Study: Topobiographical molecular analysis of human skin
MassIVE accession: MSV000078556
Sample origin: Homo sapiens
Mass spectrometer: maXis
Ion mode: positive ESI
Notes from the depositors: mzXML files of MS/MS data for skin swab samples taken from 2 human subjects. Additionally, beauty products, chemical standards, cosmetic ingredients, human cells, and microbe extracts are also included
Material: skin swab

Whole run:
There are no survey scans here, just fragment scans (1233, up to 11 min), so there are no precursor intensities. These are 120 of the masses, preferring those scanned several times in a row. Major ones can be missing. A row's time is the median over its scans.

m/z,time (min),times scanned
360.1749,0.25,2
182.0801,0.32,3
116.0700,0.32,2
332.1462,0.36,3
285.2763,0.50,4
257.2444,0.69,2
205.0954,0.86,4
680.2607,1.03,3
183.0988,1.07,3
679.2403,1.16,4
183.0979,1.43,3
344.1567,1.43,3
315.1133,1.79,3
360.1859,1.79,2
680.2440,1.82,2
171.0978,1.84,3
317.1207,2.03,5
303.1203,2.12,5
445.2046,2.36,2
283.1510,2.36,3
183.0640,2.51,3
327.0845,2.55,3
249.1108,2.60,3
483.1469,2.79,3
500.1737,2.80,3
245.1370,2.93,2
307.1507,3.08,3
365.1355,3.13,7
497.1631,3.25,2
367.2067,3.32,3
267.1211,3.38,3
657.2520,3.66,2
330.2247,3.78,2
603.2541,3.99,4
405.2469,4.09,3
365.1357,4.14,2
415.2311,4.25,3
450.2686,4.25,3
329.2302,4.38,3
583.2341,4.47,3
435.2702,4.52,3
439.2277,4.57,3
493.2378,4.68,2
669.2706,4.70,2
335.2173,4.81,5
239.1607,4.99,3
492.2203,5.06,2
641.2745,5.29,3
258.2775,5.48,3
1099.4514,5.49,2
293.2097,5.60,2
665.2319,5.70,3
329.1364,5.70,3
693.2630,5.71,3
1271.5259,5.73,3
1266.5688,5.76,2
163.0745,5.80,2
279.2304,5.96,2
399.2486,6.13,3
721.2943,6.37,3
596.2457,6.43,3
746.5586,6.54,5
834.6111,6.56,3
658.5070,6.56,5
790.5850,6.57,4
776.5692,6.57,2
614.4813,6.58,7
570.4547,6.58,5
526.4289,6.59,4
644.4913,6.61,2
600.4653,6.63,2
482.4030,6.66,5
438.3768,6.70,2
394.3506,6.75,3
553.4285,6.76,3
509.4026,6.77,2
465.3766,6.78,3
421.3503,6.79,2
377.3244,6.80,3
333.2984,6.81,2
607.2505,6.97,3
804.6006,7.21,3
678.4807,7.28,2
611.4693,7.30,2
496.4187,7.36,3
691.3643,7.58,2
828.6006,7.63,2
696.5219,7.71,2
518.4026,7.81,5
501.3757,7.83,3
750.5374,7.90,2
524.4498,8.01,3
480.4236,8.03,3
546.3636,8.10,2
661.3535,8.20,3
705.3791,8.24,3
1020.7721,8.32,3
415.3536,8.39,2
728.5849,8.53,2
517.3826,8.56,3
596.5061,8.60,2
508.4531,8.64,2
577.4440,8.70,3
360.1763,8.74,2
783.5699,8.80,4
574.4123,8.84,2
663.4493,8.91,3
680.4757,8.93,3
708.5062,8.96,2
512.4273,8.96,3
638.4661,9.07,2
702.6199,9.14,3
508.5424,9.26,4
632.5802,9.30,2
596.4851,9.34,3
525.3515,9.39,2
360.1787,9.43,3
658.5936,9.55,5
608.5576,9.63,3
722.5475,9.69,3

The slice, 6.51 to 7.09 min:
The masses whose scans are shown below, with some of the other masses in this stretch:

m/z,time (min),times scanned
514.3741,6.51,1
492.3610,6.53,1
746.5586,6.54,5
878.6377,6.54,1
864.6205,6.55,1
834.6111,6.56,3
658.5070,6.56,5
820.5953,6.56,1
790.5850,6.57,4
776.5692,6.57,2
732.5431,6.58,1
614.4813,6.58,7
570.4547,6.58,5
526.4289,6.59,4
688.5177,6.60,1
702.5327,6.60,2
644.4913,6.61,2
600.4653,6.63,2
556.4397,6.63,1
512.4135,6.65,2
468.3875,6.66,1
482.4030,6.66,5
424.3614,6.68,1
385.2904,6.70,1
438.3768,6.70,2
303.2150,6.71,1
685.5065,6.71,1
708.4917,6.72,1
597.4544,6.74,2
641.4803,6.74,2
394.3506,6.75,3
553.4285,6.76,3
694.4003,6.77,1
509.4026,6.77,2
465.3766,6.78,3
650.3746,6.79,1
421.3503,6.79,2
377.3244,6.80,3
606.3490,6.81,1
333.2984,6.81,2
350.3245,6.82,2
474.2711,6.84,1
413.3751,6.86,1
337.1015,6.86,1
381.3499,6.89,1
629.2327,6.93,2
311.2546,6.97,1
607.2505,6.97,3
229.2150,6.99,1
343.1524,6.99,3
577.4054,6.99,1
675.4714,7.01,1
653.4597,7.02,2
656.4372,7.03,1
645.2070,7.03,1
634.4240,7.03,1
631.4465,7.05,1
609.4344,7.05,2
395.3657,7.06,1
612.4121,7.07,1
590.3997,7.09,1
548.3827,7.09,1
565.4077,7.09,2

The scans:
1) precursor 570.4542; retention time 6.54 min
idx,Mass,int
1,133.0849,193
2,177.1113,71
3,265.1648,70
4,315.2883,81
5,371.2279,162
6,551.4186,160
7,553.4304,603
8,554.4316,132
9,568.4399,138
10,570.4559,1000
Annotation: C29H64NO9+; most likely C29H60O9 as [M+NH4]+. No structure assigned. A better scan would help confirm this. Estimated probability 0.76.
Peaks:
133.0849 C6H13O3+
177.1113 C8H17O4+
265.1648 C12H25O6+
371.2279 C16H35O9+
553.4304 C29H61O9+ (loss of NH3)
570.4559 precursor
Chance of each structure for C29H60O9 [M+NH4]+:
CCCCCCCCCCCCCOCCOCCOCCOCCOCCOCCOCCOCCO 24%
CC(C)CCCCCCCCCCOCCOCCOCCOCCOCCOCCOCCOCCO 5%
something else 71%

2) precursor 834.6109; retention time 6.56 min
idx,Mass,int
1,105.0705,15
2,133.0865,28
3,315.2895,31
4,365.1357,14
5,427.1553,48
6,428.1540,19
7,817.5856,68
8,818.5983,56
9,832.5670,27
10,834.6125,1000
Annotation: Best ion formula, uncertain: C41H88NO15+. A better scan would help confirm this.

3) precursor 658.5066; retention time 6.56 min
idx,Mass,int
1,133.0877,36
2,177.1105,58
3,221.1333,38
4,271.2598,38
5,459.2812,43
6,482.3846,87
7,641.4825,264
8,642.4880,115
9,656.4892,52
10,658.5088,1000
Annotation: C33H72NO11+; most likely C33H68O11 as [M+NH4]+. No structure assigned. A better scan would help confirm this. Estimated probability 0.90.
Peaks:
177.1105 C8H17O4+
221.1333 C17H17+
271.2598 C17H35O2+
459.2812 C20H43O11+
641.4825 C33H69O11+ (loss of NH3)
658.5088 precursor
Chance of each structure for C33H68O11 [M+NH4]+:
C13-Alcohol-10-ethoxylate, CCCCCCCCCCCCCOCCOCCOCCOCCOCCOCCOCCOCCOCCOCCO 37%
CC(C)CCCCCCCCCCOCCOCCOCCOCCOCCOCCOCCOCCOCCOCCO 10%
something else 53%

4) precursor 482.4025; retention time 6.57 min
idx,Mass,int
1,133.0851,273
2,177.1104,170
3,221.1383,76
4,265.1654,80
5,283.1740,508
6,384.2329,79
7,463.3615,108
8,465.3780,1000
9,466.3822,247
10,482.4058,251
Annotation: C25H56NO7+; most likely C25H52O7 as [M+NH4]+. No structure assigned. Estimated probability 0.82. Likely class: Organooxygen compounds. A better scan would help confirm this.
Peaks:
283.1740 C12H27O7+
465.3780 C25H53O7+ (loss of NH3)
482.4058 precursor
Chance of each structure for C25H52O7 [M+NH4]+:
CCCCCCCCCCCCCOCCOCCOCCOCCOCCOCCO 27%
CC(C)CCCCCCCCCCOCCOCCOCCOCCOCCOCCO 12%
something else 61%

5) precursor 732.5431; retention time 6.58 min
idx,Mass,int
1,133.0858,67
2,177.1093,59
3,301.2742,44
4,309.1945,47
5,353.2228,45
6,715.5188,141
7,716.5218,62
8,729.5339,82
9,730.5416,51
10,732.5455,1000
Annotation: Best ion formula, uncertain: C36H78NO13+. Estimated probability 0.66.
Peaks:
133.0858 C6H13O3+
177.1093 C8H17O4+
301.2742 C18H37O3+
353.2228 C27H29+
715.5188 C36H75O13+ (loss of NH3)

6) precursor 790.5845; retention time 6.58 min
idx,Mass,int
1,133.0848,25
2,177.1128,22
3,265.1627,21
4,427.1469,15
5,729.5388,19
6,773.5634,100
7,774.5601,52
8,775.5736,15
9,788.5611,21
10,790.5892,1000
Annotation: Best ion formula, uncertain: C39H84NO14+. A better scan would help confirm this. Estimated probability 0.76.
Peaks:
133.0848 C6H13O3+
177.1128 C8H17O4+
265.1627 C12H25O6+
729.5388 C37H77O13+ (loss of C2H7NO)
773.5634 C39H81O14+ (loss of NH3)
774.5601 C38H80NO14+ (loss of CH4)
790.5892 precursor

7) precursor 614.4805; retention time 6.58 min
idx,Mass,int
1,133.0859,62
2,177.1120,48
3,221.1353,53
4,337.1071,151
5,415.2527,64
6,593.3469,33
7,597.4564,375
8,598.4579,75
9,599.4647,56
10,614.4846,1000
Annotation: C31H68NO10+; most likely C31H64O10 as [M+NH4]+. No structure assigned. A better scan would help confirm this. Estimated probability 0.91.
Peaks:
133.0859 C6H13O3+
177.1120 C8H17O4+
221.1353 C10H21O5+
415.2527 C18H39O10+
597.4564 C31H65O10+ (loss of NH3)
614.4846 precursor

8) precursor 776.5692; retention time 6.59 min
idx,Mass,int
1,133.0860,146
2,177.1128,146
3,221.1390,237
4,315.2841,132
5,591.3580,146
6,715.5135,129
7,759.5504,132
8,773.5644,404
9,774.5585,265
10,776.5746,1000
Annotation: Best ion formula, uncertain: C38H82NO14+. Another ion of the same compound would help confirm this.

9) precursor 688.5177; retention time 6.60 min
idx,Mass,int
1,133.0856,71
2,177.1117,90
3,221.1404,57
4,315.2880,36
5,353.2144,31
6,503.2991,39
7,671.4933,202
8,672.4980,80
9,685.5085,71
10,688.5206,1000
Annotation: The ion is C34H74NO12+. Estimated probability 0.92.
Peaks:
133.0856 C6H13O3+
177.1117 C8H17O4+
315.2880 C19H39O3+
353.2144 C16H33O8+
503.2991 C22H47O12+
671.4933 C34H71O12+ (loss of NH3)

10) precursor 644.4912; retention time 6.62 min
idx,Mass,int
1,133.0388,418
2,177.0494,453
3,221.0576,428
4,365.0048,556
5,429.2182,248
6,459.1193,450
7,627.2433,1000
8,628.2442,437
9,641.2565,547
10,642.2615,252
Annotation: Best ion formula, uncertain: C32H70NO11+. A better scan would help confirm this.

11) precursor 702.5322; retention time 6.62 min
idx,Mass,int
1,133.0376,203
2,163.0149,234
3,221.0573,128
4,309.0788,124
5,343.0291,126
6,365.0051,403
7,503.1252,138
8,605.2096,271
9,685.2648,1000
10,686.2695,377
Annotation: The ion is C35H76NO12+. A better scan would help confirm this.

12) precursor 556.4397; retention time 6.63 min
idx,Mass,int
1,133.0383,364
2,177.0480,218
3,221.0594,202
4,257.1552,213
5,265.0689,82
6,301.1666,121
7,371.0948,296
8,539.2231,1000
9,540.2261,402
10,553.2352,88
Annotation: Best ion formula, uncertain: C28H62NO9+. A better scan would help confirm this.

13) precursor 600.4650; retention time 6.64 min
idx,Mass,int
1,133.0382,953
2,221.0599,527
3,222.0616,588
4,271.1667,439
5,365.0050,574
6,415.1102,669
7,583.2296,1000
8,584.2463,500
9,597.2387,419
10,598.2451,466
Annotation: Best ion formula, uncertain: C30H66NO10+. A better scan would help confirm this. Some main peaks are unassigned, so the spectrum may be mixed.

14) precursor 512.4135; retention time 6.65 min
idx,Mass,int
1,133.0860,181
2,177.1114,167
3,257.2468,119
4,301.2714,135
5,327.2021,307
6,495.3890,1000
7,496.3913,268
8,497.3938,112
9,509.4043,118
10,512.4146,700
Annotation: [M+NH4]+ of C26H54O8; a weak lead is Dodecylheptaglycol, CCCCCCCCCCCCOCCOCCOCCOCCOCCOCCOCCO or something close to it. Estimated probability 0.57.
Peaks:
133.0860 C6H13O3+
177.1114 C8H17O4+
257.2468 C16H33O2+
327.2021 C14H31O8+
495.3890 C26H55O8+ (loss of NH3)

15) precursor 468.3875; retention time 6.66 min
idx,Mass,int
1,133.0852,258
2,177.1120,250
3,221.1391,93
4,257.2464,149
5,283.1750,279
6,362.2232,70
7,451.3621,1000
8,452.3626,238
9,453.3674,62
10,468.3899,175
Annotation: [M+NH4]+ of C24H50O7; a weak lead is Hexaethylene glycol monododecyl ether, CCCCCCCCCCCCOCCOCCOCCOCCOCCOCCO or something close to it. Estimated probability 0.68. Likely class: Organooxygen compounds.
Peaks:
257.2464 C16H33O2+
283.1750 C12H27O7+
451.3621 C24H51O7+ (loss of NH3)

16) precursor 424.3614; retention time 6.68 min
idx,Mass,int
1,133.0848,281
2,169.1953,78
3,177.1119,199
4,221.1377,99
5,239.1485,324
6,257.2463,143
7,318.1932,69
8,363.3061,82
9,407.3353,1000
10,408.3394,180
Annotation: Likely Laureth-5, CCCCCCCCCCCCOCCOCCOCCOCCOCCO or a close isomer (C22H46O6, [M+NH4]+). Estimated probability 0.76. Likely class: Organooxygen compounds.
Peaks:
169.1953 C12H25+
239.1485 C10H23O6+
363.3061 C20H43O5+ (loss of C2H7NO)
407.3353 C22H47O6+ (loss of NH3)

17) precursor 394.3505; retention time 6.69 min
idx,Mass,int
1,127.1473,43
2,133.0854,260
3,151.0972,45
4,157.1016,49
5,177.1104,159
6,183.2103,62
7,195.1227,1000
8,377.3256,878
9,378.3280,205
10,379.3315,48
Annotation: Best ion formula, uncertain: C21H48NO5+. Estimated probability 0.85. Likely class: Organooxygen compounds.
Peaks:
127.1473 C9H19+
151.0972 C6H15O4+
183.2103 C13H27+
195.1227 C8H19O5+
377.3256 C21H45O5+ (loss of NH3)
Chance of each structure for C21H44O5 [M+NH4]+:
2-[2-[2-(2-tridecoxyethoxy)ethoxy]ethoxy]ethanol, CCCCCCCCCCCCCOCCOCCOCCOCCO 11%
something else 89%

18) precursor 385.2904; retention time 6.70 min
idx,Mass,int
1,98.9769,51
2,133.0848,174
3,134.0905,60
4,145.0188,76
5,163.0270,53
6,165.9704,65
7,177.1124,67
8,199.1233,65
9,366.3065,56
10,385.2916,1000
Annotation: Best ion formula, uncertain: C20H42NaO5+. Another ion of the same compound would help confirm this.

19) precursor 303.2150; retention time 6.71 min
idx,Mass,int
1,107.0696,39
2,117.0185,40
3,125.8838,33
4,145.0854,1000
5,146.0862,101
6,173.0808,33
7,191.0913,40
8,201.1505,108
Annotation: C16H31O5+; most likely C16H30O5 as [M+H]+. No structure assigned. Estimated probability 0.94.
Peaks:
145.0854 C7H13O3+
Chance of each structure for C16H30O5 [M+H]+:
dibutyl 2-butoxybutanedioate, CCCCOC(=O)CC(OCCCC)C(=O)OCCCC 50%
bis(2-methylpropyl) 2-(2-methylpropoxy)butanedioate, CC(C)COC(=O)CC(OCC(C)C)C(=O)OCC(C)C 15%
something else 35%

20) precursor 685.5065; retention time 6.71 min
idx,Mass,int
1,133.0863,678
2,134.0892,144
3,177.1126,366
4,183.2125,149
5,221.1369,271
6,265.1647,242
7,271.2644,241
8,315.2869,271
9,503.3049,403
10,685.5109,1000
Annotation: Best ion formula, uncertain: C35H73O12+. Estimated probability 0.67.
Peaks:
133.0863 C6H13O3+
177.1126 C8H17O4+
221.1369 C10H21O5+
265.1647 C12H25O6+
271.2644 C17H35O2+
315.2869 C19H39O3+
503.3049 C22H47O12+
685.5109 precursor
Chance of each structure for C35H72O12 [M+H]+:
CCCCCCCCCCCCCOCCOCCOCCOCCOCCOCCOCCOCCOCCOCCOCCO 43%
CC(C)CCCCCCCCCCOCCOCCOCCOCCOCCOCCOCCOCCOCCOCCOCCO 4%
something else 53%

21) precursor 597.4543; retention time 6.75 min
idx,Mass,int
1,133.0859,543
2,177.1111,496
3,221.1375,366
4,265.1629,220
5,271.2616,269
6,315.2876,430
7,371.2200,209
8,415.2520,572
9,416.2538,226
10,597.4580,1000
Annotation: C31H65O10+; most likely C31H64O10 as [M+H]+. No structure assigned. Estimated probability 0.92.
Peaks:
133.0859 C6H13O3+
177.1111 C8H17O4+
221.1375 C10H21O5+
265.1629 C12H25O6+
271.2616 C17H35O2+
315.2876 C19H39O3+
415.2520 C18H39O10+
597.4580 precursor
Chance of each structure for C31H64O10 [M+H]+:
CCCCCCCCCCCCCOCCOCCOCCOCCOCCOCCOCCOCCOCCO 16%
CC(C)CCCCCCCCCCOCCOCCOCCOCCOCCOCCOCCOCCOCCO 5%
something else 79%

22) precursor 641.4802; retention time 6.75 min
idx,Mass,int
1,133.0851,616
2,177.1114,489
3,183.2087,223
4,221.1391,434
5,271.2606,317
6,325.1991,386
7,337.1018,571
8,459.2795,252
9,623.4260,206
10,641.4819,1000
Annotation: C33H69O11+; most likely C33H68O11 as [M+H]+. No structure assigned. Estimated probability 0.89.
Peaks:
133.0851 C6H13O3+
177.1114 C8H17O4+
183.2087 C13H27+
221.1391 C10H21O5+
271.2606 C17H35O2+
325.1991 C18H29O5+
459.2795 C20H43O11+
641.4819 precursor
Chance of each structure for C33H68O11 [M+H]+:
C13-Alcohol-10-ethoxylate, CCCCCCCCCCCCCOCCOCCOCCOCCOCCOCCOCCOCCOCCOCCO 23%
CC(C)CCCCCCCCCCOCCOCCOCCOCCOCCOCCOCCOCCOCCOCCO 7%
something else 70%

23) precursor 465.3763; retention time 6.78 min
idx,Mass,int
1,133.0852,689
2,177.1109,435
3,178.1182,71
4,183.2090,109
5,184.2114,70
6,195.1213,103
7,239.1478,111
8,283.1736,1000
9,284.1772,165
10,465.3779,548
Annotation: C25H53O7+; most likely C25H52O7 as [M+H]+. No structure assigned. Estimated probability 0.95. Likely class: Organooxygen compounds.
Peaks:
183.2090 C13H27+
195.1213 C8H19O5+
239.1478 C10H23O6+
283.1736 C12H27O7+
465.3779 precursor
Chance of each structure for C25H52O7 [M+H]+:
CCCCCCCCCCCCCOCCOCCOCCOCCOCCOCCO 21%
CC(C)CCCCCCCCCCOCCOCCOCCOCCOCCOCCO 12%
something else 67%

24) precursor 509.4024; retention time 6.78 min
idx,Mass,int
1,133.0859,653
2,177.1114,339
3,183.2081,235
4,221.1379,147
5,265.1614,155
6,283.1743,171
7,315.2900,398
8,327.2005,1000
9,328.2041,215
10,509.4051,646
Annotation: C27H57O8+; most likely C27H56O8 as [M+H]+. No structure assigned. A better scan would help confirm this. Estimated probability 0.75.
Peaks:
183.2081 C13H27+
265.1614 C12H25O6+
283.1743 C12H27O7+
315.2900 C19H39O3+
327.2005 C14H31O8+
509.4051 precursor
Chance of each structure for C27H56O8 [M+H]+:
CCCCCCCCCCCCCOCCOCCOCCOCCOCCOCCOCCO 20%
CC(C)CCCCCCCCCCOCCOCCOCCOCCOCCOCCOCCO 8%
something else 72%

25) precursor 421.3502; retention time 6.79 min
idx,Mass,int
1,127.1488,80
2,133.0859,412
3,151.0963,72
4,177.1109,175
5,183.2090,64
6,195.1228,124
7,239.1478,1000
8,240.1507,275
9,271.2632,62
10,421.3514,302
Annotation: C23H49O6+; most likely C23H48O6 as [M+H]+. No structure assigned. Estimated probability 0.92.
Peaks:
127.1488 C9H19+
151.0963 C6H15O4+
183.2090 C13H27+
195.1228 C8H19O5+
239.1478 C10H23O6+
271.2632 C17H35O2+
421.3514 precursor
Chance of each structure for C23H48O6 [M+H]+:
2-[2-[2-[2-(2-tridecoxyethoxy)ethoxy]ethoxy]ethoxy]ethanol, CCCCCCCCCCCCCOCCOCCOCCOCCOCCO 46%
CC(C)CC(C)CC(C)CC(C)COCCOCCOCCOCCOCCO 4%
CC(C)CC(C)CCCC(C)CCOCCOCCOCCOCCOCCO 3%
something else 47%

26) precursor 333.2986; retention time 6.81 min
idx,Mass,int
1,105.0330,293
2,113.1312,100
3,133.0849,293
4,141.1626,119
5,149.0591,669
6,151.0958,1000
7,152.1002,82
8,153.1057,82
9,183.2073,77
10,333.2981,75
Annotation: C19H41O4+; most likely C19H40O4 as [M+H]+. No structure assigned. Estimated probability 0.92.
Peaks:
113.1312 C8H17+
141.1626 C10H21+
151.0958 C6H15O4+
333.2981 precursor
Chance of each structure for C19H40O4 [M+H]+:
2-[2-(2-tridecoxyethoxy)ethoxy]ethanol, CCCCCCCCCCCCCOCCOCCOCCO 18%
2-[2-[2-(11-methyldodecoxy)ethoxy]ethoxy]ethanol, CC(C)CCCCCCCCCCOCCOCCOCCO 6%
something else 76%

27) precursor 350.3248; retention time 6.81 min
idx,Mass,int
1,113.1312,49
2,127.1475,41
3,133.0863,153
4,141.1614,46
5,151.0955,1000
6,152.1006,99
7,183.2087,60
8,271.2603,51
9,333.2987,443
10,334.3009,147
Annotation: Elutes with scan 26, and together they fit one molecule, C19H40O4, as [M+H]+ there and [M+NH4]+ here. That would make the ion C19H44NO4+.
Peaks:
113.1312 C8H17+
127.1475 C9H19+
141.1614 C10H21+
151.0955 C6H15O4+
183.2087 C13H27+
271.2603 C17H35O2+
333.2987 C19H41O4+ (loss of NH3)
Chance of each structure for C19H40O4 [M+NH4]+:
2-[2-(2-tridecoxyethoxy)ethoxy]ethanol, CCCCCCCCCCCCCOCCOCCOCCO 10%
2-[2-[2-(11-methyldodecoxy)ethoxy]ethoxy]ethanol, CC(C)CCCCCCCCCCOCCOCCOCCO 4%
something else 86%

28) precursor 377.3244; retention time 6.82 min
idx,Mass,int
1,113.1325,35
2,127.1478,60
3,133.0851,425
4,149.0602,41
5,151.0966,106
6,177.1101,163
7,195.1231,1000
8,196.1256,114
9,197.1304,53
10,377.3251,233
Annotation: [M+H]+ of C21H44O5; a weak lead is 2-[2-[2-(2-tridecoxyethoxy)ethoxy]ethoxy]ethanol, CCCCCCCCCCCCCOCCOCCOCCOCCO or something close to it. Estimated probability 0.54.
Peaks:
127.1478 C9H19+
151.0966 C6H15O4+
195.1231 C8H19O5+
377.3251 precursor

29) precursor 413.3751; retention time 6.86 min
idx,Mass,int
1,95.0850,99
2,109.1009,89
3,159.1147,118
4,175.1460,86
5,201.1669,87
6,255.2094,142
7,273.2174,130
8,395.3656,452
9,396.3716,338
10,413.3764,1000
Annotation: Best ion formula, uncertain: C29H49O+. Estimated probability 0.69.
Peaks:
95.0850 C7H11+
109.1009 C8H13+
159.1147 C12H15+
175.1460 C13H19+
255.2094 C19H27+
273.2174 C19H29O+
395.3656 C29H47+ (loss of H2O)
413.3764 precursor

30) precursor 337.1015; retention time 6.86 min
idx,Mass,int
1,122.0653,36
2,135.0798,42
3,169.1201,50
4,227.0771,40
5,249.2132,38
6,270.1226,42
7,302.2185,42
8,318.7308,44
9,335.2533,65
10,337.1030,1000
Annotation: Best ion formula, uncertain: C18H18NaO5+. Another ion of the same compound would help confirm this.

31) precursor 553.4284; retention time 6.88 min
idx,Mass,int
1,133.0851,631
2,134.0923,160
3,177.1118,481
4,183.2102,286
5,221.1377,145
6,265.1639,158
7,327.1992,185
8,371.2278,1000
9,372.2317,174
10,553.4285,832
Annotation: C29H61O9+; most likely C29H60O9 as [M+H]+. No structure assigned. Estimated probability 0.92.
Peaks:
133.0851 C6H13O3+
177.1118 C8H17O4+
183.2102 C13H27+
221.1377 C10H21O5+
265.1639 C12H25O6+
327.1992 C14H31O8+
371.2278 C16H35O9+
553.4285 precursor
Chance of each structure for C29H60O9 [M+H]+:
CCCCCCCCCCCCCOCCOCCOCCOCCOCCOCCOCCOCCO 36%
CC(C)CCCCCCCCCCOCCOCCOCCOCCOCCOCCOCCOCCO 5%
something else 59%

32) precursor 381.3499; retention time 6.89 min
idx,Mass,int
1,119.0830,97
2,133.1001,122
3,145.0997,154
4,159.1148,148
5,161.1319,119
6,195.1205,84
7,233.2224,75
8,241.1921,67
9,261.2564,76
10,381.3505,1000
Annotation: Best ion formula, uncertain: C28H45+. A better scan would help confirm this. Estimated probability 0.71.
Peaks:
119.0830 C9H11+
133.1001 C10H13+
145.0997 C11H13+
159.1148 C12H15+
161.1319 C12H17+
233.2224 C17H29+
241.1921 C18H25+
261.2564 C19H33+
381.3505 precursor

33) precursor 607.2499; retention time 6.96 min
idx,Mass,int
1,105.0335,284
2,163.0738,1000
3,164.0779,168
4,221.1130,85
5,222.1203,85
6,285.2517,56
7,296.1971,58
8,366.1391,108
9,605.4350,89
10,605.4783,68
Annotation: Best ion formula, uncertain: C34H39O10+. Another ion of the same compound would help confirm this. Estimated probability 0.72.
Peaks:
105.0335 C7H5O+
163.0738 C10H11O2+

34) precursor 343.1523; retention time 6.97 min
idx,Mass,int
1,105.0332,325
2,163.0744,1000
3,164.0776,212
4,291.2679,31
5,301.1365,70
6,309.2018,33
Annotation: C20H23O5+; most likely C20H22O5 as [M+H]+. No structure assigned. A better scan would help confirm this. Estimated probability 0.76.
Peaks:
105.0332 C7H5O+
163.0744 C10H11O2+
Chance of each structure for C20H22O5 [M+H]+:
Di(propylene glycol) dibenzoate, CC(COCC(C)OC(=O)c1ccccc1)OC(=O)c1ccccc1 29%
2-(2-benzoyloxypropoxy)propyl benzoate, CC(COC(=O)c1ccccc1)OCC(C)OC(=O)c1ccccc1 17%
3-(3-benzoyloxypropoxy)propyl benzoate, O=C(OCCCOCCCOC(=O)c1ccccc1)c1ccccc1 9%
3-(2-benzoyloxypropoxy)propyl benzoate, CC(COCCCOC(=O)c1ccccc1)OC(=O)c1ccccc1 3%
something else 42%

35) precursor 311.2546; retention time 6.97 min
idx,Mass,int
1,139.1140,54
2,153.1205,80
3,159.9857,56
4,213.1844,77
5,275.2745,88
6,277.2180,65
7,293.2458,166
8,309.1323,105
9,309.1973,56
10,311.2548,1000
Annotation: Best ion formula, uncertain: C19H35O3+. A better scan would help confirm this.

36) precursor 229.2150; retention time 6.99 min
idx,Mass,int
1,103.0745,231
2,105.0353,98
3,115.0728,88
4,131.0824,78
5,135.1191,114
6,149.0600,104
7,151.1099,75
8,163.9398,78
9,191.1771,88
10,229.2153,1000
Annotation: Best ion formula, uncertain: C14H29O2+.

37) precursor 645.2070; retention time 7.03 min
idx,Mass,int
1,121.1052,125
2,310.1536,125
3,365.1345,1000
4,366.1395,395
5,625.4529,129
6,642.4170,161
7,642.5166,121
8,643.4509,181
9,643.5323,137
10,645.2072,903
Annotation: C34H38KO10+; most likely C34H38O10 as [M+K]+. No structure assigned. Another ion of the same compound would help confirm this. Estimated probability 0.78.

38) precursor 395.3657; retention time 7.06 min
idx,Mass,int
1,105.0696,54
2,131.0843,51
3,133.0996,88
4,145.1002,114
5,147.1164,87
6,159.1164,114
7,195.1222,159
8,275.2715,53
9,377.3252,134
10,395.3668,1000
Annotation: Best ion formula, uncertain: C29H47+. A better scan would help confirm this. Estimated probability 0.76.
Peaks:
105.0696 C8H9+
131.0843 C10H11+
133.0996 C10H13+
145.1002 C11H13+
147.1164 C11H15+
159.1164 C12H15+
275.2715 C20H35+
395.3668 precursor
Chance of each structure for C29H46 [M+H]+:
CCC(C=CC(C)C1CCC2C3CC=C4C=CCCC4(C)C3CCC12C)C(C)C 7%
CCC(C=CC(C)C1CCC2C3CC=C4CC=CCC4(C)C3CCC12C)C(C)C 7%
C=CC(C=CC(C)C1CCC2C3CC=C4CCCCC4(C)C3CCC12C)C(C)C 5%
CC=C(CCC(C)C1CCC2C3CC=C4C=CCCC4(C)C3CCC12C)C(C)C 5%
something else 76%

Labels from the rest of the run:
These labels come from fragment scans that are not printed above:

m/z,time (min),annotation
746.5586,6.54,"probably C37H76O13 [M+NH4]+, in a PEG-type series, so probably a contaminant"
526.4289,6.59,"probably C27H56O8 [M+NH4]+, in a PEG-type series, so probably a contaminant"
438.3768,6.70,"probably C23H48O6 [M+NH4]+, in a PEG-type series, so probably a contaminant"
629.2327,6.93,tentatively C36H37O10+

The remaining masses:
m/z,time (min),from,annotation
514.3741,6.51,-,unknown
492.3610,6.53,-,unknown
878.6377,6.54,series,"probably an ethoxylated polymer, in a series 44.026 Da apart in neutral mass"
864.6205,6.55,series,"probably an ethoxylated polymer, in a series 44.026 Da apart in neutral mass"
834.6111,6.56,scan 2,"tentatively C41H88NO15+, in a PEG-type series, so probably a contaminant"
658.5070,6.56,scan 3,"probably C33H68O11 [M+NH4]+, in a PEG-type series, so probably a contaminant"
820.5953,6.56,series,"probably an ethoxylated polymer, in a series 44.026 Da apart in neutral mass"
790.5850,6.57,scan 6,"tentatively C39H84NO14+, in a PEG-type series, so probably a contaminant"
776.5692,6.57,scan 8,"tentatively C38H82NO14+, in a PEG-type series, so probably a contaminant"
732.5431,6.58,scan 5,"tentatively C36H78NO13+, in a PEG-type series, so probably a contaminant"
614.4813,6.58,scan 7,"probably C31H64O10 [M+NH4]+, in a PEG-type series, so probably a contaminant"
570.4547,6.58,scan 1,"probably C29H60O9 [M+NH4]+, in a PEG-type series, so probably a contaminant"
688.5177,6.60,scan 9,"C34H74NO12+, in a PEG-type series, so probably a contaminant"
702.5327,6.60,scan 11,"probably C35H76NO12+, in a PEG-type series, so probably a contaminant"
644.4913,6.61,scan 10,"tentatively C32H70NO11+, in a PEG-type series, so probably a contaminant"
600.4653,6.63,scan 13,"tentatively C30H66NO10+ (the spectrum may be mixed), in a PEG-type series, so probably a contaminant"
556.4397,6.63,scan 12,"tentatively C28H62NO9+, in a PEG-type series, so probably a contaminant"
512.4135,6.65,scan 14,"tentatively Dodecylheptaglycol or an isomer, C26H54O8 [M+NH4]+, usually a lab contaminant"
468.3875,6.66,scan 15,"tentatively Hexaethylene glycol monododecyl ether or an isomer, C24H50O7 [M+NH4]+, usually a lab contaminant"
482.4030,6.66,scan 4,"probably C25H52O7 [M+NH4]+, in a PEG-type series, so probably a contaminant"
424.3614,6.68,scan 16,"likely Laureth-5 or an isomer, C22H46O6 [M+NH4]+, usually a lab contaminant"
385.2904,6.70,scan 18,tentatively C20H42NaO5+
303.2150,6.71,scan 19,probably C16H30O5 [M+H]+
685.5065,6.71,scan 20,"tentatively C35H73O12+, in a PEG-type series, so probably a contaminant"
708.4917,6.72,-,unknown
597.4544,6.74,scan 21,"probably C31H64O10 [M+H]+, in a PEG-type series, so probably a contaminant"
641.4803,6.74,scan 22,"probably C33H68O11 [M+H]+, in a PEG-type series, so probably a contaminant"
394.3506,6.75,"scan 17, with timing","probably [M+NH4]+ of the molecule that gives 377.3244 (C21H44O5), usually a lab contaminant"
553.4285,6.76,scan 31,"probably C29H60O9 [M+H]+, in a PEG-type series, so probably a contaminant"
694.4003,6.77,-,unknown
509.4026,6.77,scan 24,"probably C27H56O8 [M+H]+, in a PEG-type series, so probably a contaminant"
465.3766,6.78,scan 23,"probably C25H52O7 [M+H]+, in a PEG-type series, so probably a contaminant"
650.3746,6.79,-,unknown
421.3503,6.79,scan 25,"probably C23H48O6 [M+H]+, in a PEG-type series, so probably a contaminant"
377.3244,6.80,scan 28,"tentatively 2-[2-[2-(2-tridecoxyethoxy)ethoxy]ethoxy]ethanol or an isomer, C21H44O5 [M+H]+, usually a lab contaminant"
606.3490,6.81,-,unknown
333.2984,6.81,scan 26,"probably C19H40O4 [M+H]+, in a PEG-type series, so probably a contaminant"
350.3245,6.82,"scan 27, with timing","probably [M+NH4]+ of the molecule that gives 333.2984 (C19H40O4), in a PEG-type series, so probably a contaminant"
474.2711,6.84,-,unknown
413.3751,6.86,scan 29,tentatively C29H49O+
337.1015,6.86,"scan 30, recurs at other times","tentatively C18H18NaO5+ (perhaps background, or a peak's tail)"
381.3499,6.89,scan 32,tentatively C28H45+
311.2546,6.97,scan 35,tentatively C19H35O3+
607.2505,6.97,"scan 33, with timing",probably [M+H]+ of the molecule that gives 645.2070 (C34H38O10)
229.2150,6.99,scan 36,tentatively C14H29O2+
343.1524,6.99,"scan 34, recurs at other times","probably C20H22O5 [M+H]+ (perhaps background, or a peak's tail)"
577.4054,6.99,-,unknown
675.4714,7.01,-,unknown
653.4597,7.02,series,"probably an ethoxylated polymer, in a series 44.026 Da apart in neutral mass"
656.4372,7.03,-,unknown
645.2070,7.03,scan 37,probably C34H38O10 [M+K]+
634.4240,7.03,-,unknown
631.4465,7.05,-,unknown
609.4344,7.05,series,"probably an ethoxylated polymer, in a series 44.026 Da apart in neutral mass"
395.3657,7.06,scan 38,tentatively C29H47+
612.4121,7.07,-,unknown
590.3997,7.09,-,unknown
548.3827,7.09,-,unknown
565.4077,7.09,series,"probably an ethoxylated polymer, in a series 44.026 Da apart in neutral mass"

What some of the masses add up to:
- At 6.80 min, 2 masses probably come from one molecule, tentatively 2-[2-[2-(2-tridecoxyethoxy)ethoxy]ethoxy]ethanol or an isomer (C21H44O5), usually a lab contaminant: 377.3244 [M+H]+ and 394.3506 [M+NH4]+.
- At 6.81 min, 2 masses probably come from one molecule, C19H40O4, in a PEG-type series, so probably a contaminant: 333.2984 [M+H]+ and 350.3245 [M+NH4]+.
- At 7.03 min, 2 masses probably come from one molecule, C34H38O10: 645.2070 [M+K]+ and 607.2505 [M+H]+.